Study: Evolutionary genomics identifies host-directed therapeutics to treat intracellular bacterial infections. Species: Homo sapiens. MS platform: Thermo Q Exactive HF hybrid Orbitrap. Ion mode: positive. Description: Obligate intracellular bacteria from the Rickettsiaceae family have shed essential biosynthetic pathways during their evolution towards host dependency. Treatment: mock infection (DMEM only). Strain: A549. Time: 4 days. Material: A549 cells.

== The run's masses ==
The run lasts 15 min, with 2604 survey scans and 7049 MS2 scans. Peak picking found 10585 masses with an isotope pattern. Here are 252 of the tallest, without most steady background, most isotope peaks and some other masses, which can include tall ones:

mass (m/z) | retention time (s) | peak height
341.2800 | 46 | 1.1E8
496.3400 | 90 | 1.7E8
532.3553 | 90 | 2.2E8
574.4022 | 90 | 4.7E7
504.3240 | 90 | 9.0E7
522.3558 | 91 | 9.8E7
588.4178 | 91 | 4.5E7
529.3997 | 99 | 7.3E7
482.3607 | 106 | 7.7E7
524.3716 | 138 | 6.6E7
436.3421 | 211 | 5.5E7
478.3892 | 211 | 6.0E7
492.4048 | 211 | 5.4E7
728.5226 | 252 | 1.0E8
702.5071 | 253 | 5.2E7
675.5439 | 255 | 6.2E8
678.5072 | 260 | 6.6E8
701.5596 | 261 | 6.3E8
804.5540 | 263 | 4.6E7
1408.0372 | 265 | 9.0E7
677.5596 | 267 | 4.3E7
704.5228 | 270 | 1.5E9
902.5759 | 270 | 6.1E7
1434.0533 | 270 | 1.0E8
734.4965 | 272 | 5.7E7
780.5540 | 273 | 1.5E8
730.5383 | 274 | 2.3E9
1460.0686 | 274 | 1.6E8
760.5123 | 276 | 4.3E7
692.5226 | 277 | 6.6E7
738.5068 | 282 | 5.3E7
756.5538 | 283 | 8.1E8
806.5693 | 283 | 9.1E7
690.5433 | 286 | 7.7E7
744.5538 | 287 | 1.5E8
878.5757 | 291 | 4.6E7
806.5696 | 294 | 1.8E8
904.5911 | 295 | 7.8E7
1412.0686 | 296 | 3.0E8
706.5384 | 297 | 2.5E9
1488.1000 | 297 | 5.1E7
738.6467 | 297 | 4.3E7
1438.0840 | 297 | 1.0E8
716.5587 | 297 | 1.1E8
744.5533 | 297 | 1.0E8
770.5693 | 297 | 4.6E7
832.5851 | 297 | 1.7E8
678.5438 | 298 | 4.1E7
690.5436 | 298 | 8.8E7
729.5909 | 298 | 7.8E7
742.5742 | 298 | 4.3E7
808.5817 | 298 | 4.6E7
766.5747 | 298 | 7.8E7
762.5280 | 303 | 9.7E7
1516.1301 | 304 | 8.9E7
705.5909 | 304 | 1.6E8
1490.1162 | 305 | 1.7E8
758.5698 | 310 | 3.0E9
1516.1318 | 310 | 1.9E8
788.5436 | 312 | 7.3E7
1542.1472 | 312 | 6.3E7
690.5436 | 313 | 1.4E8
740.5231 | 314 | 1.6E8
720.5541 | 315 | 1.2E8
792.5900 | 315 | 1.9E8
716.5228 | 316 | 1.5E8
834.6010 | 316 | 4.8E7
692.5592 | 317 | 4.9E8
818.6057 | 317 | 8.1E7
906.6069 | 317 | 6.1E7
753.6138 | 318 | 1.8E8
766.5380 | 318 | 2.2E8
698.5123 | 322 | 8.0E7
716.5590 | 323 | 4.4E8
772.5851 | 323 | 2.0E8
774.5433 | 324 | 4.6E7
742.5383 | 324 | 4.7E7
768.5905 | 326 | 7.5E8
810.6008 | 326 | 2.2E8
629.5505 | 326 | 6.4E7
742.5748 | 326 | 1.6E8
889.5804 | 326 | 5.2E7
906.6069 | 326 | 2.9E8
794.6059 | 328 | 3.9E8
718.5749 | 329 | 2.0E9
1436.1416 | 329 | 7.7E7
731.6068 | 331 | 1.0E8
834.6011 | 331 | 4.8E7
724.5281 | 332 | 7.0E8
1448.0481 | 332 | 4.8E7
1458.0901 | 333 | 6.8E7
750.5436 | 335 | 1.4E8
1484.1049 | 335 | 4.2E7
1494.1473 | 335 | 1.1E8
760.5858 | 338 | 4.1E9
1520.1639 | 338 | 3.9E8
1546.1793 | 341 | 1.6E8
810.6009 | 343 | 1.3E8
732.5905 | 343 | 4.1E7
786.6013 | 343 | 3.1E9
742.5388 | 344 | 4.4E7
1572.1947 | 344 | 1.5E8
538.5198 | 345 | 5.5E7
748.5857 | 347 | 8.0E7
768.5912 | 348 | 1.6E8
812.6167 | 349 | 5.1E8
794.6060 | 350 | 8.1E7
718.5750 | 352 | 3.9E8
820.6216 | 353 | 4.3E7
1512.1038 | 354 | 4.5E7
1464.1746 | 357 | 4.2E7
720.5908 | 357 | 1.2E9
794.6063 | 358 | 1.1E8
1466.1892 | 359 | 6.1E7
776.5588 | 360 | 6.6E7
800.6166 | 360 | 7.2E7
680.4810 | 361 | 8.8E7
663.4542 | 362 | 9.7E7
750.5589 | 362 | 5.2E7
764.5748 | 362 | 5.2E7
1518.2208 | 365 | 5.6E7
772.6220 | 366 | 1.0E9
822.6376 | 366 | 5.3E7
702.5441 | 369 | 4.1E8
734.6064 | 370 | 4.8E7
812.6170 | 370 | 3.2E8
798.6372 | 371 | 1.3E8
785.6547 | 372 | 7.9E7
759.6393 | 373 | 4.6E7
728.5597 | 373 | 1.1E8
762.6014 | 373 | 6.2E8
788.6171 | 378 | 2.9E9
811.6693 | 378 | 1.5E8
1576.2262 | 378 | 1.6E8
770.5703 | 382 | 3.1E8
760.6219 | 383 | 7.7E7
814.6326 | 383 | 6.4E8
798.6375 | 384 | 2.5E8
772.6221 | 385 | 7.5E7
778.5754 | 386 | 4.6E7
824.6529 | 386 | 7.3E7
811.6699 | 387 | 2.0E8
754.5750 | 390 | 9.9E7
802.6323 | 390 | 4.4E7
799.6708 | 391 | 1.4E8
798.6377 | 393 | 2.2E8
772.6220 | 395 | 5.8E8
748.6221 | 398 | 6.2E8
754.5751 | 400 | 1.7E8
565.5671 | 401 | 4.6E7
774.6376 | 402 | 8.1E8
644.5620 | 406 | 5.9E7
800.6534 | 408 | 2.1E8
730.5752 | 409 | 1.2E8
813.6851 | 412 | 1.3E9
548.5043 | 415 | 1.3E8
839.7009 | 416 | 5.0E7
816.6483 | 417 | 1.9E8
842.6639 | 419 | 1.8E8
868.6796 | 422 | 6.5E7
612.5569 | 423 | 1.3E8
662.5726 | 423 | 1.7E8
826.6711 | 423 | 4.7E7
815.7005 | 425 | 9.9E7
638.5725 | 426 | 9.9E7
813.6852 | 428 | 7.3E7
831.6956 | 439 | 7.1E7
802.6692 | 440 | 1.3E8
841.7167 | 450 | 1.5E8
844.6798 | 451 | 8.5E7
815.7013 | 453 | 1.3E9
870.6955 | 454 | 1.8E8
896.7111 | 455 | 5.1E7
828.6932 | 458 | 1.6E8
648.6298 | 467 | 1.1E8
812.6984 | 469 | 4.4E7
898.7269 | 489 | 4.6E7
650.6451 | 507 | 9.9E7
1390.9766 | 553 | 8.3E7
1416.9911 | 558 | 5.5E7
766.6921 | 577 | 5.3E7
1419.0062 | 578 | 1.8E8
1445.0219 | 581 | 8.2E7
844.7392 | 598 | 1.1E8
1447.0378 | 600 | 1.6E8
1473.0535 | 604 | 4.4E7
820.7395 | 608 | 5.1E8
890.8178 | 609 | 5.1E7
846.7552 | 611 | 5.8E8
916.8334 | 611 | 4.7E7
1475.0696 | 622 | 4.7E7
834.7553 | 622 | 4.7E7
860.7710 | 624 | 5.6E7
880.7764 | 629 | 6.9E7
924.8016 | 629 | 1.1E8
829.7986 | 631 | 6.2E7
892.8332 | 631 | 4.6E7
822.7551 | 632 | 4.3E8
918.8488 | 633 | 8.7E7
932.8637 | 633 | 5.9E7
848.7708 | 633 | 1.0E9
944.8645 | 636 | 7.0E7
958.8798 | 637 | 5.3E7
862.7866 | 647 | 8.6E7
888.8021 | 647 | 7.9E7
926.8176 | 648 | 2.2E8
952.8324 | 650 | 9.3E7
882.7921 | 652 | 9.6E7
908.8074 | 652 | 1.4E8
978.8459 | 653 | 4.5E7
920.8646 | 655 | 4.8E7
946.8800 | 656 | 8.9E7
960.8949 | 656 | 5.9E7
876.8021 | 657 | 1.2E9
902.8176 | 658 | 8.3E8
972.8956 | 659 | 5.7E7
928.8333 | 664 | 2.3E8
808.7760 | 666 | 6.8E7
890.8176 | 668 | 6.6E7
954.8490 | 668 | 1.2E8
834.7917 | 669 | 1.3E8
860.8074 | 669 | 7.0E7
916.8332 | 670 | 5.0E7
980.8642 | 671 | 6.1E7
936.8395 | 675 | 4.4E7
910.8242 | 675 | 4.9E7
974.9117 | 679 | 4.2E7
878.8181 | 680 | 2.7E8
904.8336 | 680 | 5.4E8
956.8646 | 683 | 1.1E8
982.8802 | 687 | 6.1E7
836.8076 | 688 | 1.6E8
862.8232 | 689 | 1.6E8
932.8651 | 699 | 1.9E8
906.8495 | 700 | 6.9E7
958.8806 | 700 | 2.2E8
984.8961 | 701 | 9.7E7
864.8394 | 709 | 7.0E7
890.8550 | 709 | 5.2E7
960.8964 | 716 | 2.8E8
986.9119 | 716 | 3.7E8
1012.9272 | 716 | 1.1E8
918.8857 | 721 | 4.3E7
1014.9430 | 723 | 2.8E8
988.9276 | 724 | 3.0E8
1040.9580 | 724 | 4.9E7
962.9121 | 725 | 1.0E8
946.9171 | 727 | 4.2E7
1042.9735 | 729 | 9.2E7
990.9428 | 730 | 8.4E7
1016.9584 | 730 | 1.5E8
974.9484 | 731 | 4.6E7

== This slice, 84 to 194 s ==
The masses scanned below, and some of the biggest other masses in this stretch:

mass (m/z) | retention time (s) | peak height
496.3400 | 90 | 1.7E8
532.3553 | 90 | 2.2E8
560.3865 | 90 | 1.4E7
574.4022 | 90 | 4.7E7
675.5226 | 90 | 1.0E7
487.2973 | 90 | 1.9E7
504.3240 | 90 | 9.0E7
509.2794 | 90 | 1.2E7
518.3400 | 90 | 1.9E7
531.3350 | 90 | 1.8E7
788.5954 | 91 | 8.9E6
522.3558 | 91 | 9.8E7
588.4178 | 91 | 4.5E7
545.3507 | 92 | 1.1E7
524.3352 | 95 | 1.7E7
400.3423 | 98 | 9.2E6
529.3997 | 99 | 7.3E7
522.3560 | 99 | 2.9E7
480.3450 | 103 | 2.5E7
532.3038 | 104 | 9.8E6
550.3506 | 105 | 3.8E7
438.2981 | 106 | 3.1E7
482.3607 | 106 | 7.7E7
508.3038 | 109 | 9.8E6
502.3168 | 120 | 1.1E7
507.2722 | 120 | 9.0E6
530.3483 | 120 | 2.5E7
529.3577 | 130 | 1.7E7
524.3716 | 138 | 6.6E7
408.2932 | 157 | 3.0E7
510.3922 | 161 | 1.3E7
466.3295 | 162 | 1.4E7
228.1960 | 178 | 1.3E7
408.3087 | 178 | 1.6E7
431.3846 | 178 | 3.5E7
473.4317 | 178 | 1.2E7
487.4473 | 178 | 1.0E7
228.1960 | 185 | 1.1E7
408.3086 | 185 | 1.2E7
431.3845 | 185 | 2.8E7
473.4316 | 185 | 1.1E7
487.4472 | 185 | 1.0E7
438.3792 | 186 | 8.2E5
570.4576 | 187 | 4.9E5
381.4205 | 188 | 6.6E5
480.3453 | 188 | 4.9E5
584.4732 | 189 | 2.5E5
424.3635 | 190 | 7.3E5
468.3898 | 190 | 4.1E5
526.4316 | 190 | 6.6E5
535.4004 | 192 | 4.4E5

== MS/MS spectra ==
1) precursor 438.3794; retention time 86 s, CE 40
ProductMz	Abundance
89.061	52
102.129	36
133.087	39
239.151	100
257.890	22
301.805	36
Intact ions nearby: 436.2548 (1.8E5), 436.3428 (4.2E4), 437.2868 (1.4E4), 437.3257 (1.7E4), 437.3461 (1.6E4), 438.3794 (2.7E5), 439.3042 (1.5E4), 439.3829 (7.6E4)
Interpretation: Best ion formula, uncertain: C23H52NO6+. Likely class: Organooxygen compounds.
Peak assignments:
239.151: C10H23O6+ loss of C13H29N

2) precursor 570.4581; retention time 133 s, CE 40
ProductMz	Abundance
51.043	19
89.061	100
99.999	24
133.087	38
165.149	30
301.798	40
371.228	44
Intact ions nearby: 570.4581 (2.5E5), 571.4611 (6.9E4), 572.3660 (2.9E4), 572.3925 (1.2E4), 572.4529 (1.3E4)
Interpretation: Best ion formula, uncertain: C29H64NO9+.

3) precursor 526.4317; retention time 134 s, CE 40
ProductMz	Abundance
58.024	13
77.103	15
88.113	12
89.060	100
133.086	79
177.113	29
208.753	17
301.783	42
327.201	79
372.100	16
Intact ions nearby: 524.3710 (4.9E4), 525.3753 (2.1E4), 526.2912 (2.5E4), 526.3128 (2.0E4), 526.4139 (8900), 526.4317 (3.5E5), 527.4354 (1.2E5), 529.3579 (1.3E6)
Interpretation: C27H60NO8+; most likely C27H56O8 as [M+NH4]+. No structure assigned. This scan alone may not settle the call.
Structure candidates for C27H56O8 [M+NH4]+, most likely first:
0.21 CCCCCCCCCCCCCOCCOCCOCCOCCOCCOCCOCCO
0.05 CCCCCCCCCCCC(C)OCCOCCOCCOCCOCCOCCOCCO (in silico)
0.74 not listed

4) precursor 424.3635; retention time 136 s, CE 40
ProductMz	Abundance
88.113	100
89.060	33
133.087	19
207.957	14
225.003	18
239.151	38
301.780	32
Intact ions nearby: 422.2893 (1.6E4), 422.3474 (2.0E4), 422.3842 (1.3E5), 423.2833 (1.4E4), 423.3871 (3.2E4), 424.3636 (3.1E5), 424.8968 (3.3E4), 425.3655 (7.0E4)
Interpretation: Best ion formula, uncertain: C22H50NO6+. Likely class: Organooxygen compounds.
Peak assignments:
239.151: C10H23O6+ loss of C12H27N

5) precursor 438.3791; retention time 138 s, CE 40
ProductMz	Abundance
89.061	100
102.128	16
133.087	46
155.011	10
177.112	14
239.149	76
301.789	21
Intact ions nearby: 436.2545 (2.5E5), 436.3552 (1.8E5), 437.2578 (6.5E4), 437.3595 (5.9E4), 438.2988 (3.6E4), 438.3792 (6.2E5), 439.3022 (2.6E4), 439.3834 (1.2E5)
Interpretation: C23H52NO6+; most likely C23H48O6 as [M+NH4]+. No structure assigned. Likely class: Organooxygen compounds.
Structure candidates for C23H48O6 [M+NH4]+, most likely first:
0.13 2-[2-[2-[2-(2-tridecoxyethoxy)ethoxy]ethoxy]ethoxy]ethanol, CCCCCCCCCCCCCOCCOCCOCCOCCOCCO
0.08 CCCCCCCCCCCC(C)OCCOCCOCCOCCOCCO (in silico)
0.03 CCCCCCCC(CCCCC)OCCOCCOCCOCCOCCO
0.76 not listed

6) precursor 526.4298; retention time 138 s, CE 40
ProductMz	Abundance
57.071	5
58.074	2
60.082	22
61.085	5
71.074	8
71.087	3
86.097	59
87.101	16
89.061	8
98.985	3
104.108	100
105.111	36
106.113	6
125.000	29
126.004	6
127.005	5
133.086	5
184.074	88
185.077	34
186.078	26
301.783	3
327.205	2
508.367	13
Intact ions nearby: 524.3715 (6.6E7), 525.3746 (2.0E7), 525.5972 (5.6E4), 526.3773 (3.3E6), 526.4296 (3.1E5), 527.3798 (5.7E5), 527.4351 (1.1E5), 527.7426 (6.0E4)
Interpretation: Small ions: 133.086 C6H13O3+, 104.108 C5H14NO+, 89.061 C4H9O2+, 86.097 C5H12N+, 60.082 C3H10N+. Possible markers: 104.108 (choline). The spectrum may be mixed.

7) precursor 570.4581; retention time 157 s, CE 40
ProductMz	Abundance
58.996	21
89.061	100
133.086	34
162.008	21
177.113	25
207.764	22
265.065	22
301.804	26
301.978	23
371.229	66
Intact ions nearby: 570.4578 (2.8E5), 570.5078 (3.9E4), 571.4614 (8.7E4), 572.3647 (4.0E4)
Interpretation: Best ion formula, uncertain: C29H64NO9+.
Peak assignments:
89.061: C4H9O2+
133.086: C6H13O3+
177.113: C8H17O4+
371.229: C16H35O9+ loss of C13H29N

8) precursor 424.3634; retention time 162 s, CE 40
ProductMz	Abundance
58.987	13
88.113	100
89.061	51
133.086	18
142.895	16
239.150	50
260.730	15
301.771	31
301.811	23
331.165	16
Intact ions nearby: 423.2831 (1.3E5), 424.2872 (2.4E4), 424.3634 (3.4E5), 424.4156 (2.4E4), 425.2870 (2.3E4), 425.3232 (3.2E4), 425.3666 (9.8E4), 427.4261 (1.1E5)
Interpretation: Best ion formula, uncertain: C22H50NO6+. Likely class: Organooxygen compounds.
Peak assignments:
239.150: C10H23O6+ loss of C12H27N

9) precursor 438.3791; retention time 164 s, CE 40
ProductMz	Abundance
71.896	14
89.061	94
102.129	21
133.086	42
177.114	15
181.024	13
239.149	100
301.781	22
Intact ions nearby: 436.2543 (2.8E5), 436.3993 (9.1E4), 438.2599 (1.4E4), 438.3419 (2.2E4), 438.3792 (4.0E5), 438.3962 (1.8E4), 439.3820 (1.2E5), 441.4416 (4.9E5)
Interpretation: Composition C23H52NO6+; not identified further. Likely class: Organooxygen compounds.

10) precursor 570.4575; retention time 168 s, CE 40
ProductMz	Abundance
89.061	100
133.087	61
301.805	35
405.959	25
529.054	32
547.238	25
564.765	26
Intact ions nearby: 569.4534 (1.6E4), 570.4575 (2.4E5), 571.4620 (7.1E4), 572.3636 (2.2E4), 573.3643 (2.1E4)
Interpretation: Best ion formula, uncertain: C29H64NO9+.
Peak assignments:
89.061: C4H9O2+
133.087: C6H13O3+

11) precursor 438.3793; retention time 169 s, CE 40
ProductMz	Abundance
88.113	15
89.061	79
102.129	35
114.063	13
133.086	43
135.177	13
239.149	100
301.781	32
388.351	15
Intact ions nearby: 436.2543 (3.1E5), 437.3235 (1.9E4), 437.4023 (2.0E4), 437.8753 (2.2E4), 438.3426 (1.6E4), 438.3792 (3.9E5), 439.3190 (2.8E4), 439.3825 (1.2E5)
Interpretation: Best ion formula, uncertain: C23H52NO6+. This scan alone may not settle the call.

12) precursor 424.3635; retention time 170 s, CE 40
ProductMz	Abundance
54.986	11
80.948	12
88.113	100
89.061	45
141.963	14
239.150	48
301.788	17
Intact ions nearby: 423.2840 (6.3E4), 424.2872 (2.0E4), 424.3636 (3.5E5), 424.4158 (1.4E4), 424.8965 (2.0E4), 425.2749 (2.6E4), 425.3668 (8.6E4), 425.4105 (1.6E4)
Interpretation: Best ion formula, uncertain: C22H50NO6+. Likely class: Organooxygen compounds.
Peak assignments:
239.150: C10H23O6+ loss of C12H27N

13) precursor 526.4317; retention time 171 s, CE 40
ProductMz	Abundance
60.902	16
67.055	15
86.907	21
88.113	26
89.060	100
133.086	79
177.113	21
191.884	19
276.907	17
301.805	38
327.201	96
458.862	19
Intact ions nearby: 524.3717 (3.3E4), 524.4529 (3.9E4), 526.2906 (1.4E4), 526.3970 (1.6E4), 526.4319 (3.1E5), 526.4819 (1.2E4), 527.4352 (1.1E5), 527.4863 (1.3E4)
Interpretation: Best ion formula, uncertain: C27H60NO8+. This scan alone may not settle the call.
Peak assignments:
67.055: C5H7+

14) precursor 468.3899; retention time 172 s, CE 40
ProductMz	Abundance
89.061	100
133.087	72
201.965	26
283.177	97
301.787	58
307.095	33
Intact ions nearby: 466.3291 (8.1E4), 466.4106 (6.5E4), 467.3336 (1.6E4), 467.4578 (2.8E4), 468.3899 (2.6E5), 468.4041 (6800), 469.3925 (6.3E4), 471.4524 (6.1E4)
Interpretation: C24H54NO7+; most likely C24H50O7 as [M+NH4]+. No structure assigned. Likely class: Organooxygen compounds.
Peak assignments:
283.177: C12H27O7+ loss of C12H27N
Structure candidates for C24H50O7 [M+NH4]+, most likely first:
0.14 Hexaethylene glycol monododecyl ether, CCCCCCCCCCCCOCCOCCOCCOCCOCCOCCO
0.10 CCCCCCCCCCC(C)OCCOCCOCCOCCOCCOCCO (in silico)
0.05 CC(C)CC(C)CC(CC(C)C)OCCOCCOCCOCCOCCOCCO
0.71 not listed

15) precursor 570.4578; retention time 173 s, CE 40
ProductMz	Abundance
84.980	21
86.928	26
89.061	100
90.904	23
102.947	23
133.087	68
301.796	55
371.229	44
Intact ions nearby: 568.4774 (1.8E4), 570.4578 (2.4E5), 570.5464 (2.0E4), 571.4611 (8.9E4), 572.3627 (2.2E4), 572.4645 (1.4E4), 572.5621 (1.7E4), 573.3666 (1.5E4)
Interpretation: Best ion formula, uncertain: C29H64NO9+.
Peak assignments:
89.061: C4H9O2+
133.087: C6H13O3+
371.229: C16H35O9+ loss of C13H29N

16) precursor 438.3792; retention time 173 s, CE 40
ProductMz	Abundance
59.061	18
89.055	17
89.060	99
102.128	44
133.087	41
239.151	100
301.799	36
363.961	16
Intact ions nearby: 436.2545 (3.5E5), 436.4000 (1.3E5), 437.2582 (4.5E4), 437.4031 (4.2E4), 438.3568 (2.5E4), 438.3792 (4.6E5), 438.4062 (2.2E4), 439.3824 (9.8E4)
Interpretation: Best ion formula, uncertain: C23H52NO6+. Likely class: Organooxygen compounds.
Peak assignments:
239.151: C10H23O6+ loss of C13H29N

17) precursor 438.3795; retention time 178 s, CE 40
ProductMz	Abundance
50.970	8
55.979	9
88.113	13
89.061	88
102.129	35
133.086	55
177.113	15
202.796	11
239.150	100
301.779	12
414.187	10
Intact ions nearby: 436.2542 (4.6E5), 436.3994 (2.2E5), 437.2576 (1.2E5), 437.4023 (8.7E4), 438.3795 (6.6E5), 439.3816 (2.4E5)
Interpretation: Best ion formula, uncertain: C23H52NO6+. Likely class: Organooxygen compounds.
Peak assignments:
239.150: C10H23O6+ loss of C13H29N

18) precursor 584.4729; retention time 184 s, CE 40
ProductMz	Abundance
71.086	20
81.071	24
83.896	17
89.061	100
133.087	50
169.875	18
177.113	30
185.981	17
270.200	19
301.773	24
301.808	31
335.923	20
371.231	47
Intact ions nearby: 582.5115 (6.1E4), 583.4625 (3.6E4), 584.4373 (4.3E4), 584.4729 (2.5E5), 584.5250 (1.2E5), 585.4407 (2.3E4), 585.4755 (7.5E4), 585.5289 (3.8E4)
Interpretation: C30H66NO9+; most likely C30H62O9 as [M+NH4]+. No structure assigned. This scan alone may not settle the call.
Peak assignments:
71.086: C5H11+
81.071: C6H9+
89.061: C4H9O2+
133.087: C6H13O3+
177.113: C8H17O4+
270.200: C19H26O+•
371.231: C16H35O9+
Structure candidates for C30H62O9 [M+NH4]+, most likely first:
0.33 CCCCCCCCCCCCCCOCCOCCOCCOCCOCCOCCOCCOCCO
0.07 CCCCCCCCOCCOCCOCCOCCOCCOCCOCCOCCOCCCCCC
0.07 CCCCCCCOCCOCCOCCOCCOCCOCCOCCOCCOCCCCCCC
0.53 not listed

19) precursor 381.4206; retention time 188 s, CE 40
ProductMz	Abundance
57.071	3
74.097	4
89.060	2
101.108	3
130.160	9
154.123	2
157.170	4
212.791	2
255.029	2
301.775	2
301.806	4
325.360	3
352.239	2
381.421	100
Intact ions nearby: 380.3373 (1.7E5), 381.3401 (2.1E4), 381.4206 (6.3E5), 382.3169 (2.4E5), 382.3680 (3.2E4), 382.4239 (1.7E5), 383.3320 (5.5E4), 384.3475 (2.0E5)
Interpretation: Best ion formula, uncertain: C25H53N2+. Another ion of the same compound would help confirm this.
Peak assignments:
57.071: C4H9+
74.097: C4H12N+
101.108: C5H13N2+
130.160: C8H20N+
325.360: C21H45N2+ loss of C4H8
381.421: C25H53N2+ (precursor)

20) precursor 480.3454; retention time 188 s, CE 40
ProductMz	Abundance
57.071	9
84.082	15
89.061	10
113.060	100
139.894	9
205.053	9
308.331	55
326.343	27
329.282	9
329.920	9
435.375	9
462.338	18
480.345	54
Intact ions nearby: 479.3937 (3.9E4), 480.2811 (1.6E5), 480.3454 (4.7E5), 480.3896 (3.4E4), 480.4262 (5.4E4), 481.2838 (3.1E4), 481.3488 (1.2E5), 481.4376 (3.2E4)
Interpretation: Tentatively the lipid LPE O-19:1 (C24H50NO6P, [M+H]+).
Peak assignments:
57.071: C4H9+
84.082: C5H10N+
113.060: C6H9O2+
462.338: C24H49NO5P+ loss of H2O
480.345: C24H51NO6P+ (precursor)

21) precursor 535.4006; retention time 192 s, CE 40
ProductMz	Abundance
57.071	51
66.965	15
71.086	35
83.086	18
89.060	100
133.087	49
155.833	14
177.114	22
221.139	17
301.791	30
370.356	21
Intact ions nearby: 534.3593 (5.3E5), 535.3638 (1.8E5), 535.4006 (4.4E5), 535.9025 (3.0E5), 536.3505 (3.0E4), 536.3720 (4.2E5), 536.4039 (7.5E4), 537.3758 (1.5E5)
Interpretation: Small ions: 133.087 C6H13O3+, 89.060 C4H9O2+, 83.086 C6H11+, 71.086 C5H11+. Possible markers: 133.087 (polyethylene glycol unit), 89.060 (polyethylene glycol unit).

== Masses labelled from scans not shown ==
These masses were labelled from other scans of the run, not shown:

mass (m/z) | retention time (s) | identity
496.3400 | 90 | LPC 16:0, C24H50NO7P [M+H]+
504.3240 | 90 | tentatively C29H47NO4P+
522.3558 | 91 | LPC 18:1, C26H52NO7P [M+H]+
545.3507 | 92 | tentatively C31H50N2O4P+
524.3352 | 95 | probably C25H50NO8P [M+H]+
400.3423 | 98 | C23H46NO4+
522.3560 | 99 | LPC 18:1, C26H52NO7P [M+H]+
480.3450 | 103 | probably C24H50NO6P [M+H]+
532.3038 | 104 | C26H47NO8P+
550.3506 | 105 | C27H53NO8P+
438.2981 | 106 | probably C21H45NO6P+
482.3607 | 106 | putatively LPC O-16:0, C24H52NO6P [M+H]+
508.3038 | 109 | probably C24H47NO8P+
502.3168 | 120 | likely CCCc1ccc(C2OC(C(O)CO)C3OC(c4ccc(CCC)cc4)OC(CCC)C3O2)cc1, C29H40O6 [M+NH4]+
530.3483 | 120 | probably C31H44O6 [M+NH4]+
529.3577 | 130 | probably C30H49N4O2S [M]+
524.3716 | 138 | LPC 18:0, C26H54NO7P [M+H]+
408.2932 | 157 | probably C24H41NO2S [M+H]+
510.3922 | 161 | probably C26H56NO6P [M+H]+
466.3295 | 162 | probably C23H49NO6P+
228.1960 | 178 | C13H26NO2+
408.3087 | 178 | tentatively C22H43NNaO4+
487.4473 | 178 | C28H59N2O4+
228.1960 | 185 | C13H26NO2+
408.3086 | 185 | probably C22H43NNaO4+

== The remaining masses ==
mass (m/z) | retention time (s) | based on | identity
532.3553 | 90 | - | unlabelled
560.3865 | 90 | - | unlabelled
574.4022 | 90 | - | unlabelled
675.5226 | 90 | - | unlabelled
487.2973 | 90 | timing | probably [M+H]+ of the molecule that gives 504.3240 (tentatively C29H43O4P)
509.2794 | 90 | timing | probably [M+Na]+ of the molecule that gives 504.3240 (tentatively C29H43O4P)
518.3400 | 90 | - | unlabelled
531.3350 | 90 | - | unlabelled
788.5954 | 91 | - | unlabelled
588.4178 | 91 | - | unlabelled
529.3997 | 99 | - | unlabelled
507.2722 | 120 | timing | probably [M+Na]+ of the molecule that gives 502.3168 (C29H40O6)
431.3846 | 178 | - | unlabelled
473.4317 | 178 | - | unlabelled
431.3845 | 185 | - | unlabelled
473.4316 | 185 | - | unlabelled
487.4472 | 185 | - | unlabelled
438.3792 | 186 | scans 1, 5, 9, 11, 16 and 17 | probably C23H48O6 [M+NH4]+
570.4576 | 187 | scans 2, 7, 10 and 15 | tentatively C29H64NO9+
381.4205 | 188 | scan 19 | tentatively C25H53N2+
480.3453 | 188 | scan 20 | tentatively LPE O-19:1, C24H50NO6P [M+H]+
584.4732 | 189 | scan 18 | probably C30H62O9 [M+NH4]+
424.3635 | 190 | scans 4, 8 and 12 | tentatively C22H50NO6+
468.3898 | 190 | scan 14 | probably C24H50O7 [M+NH4]+
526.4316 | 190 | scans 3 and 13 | probably C27H56O8 [M+NH4]+
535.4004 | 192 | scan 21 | unlabelled

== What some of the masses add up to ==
- At 90 s, 3 masses probably come from one molecule, C29H43O4P: 504.3240 [M+NH4]+, 487.2973 [M+H]+ and 509.2794 [M+Na]+.
- At 120 s, 2 masses probably come from one molecule, likely CCCc1ccc(C2OC(C(O)CO)C3OC(c4ccc(CCC)cc4)OC(CCC)C3O2)cc1 (C29H40O6): 502.3168 [M+NH4]+ and 507.2722 [M+Na]+.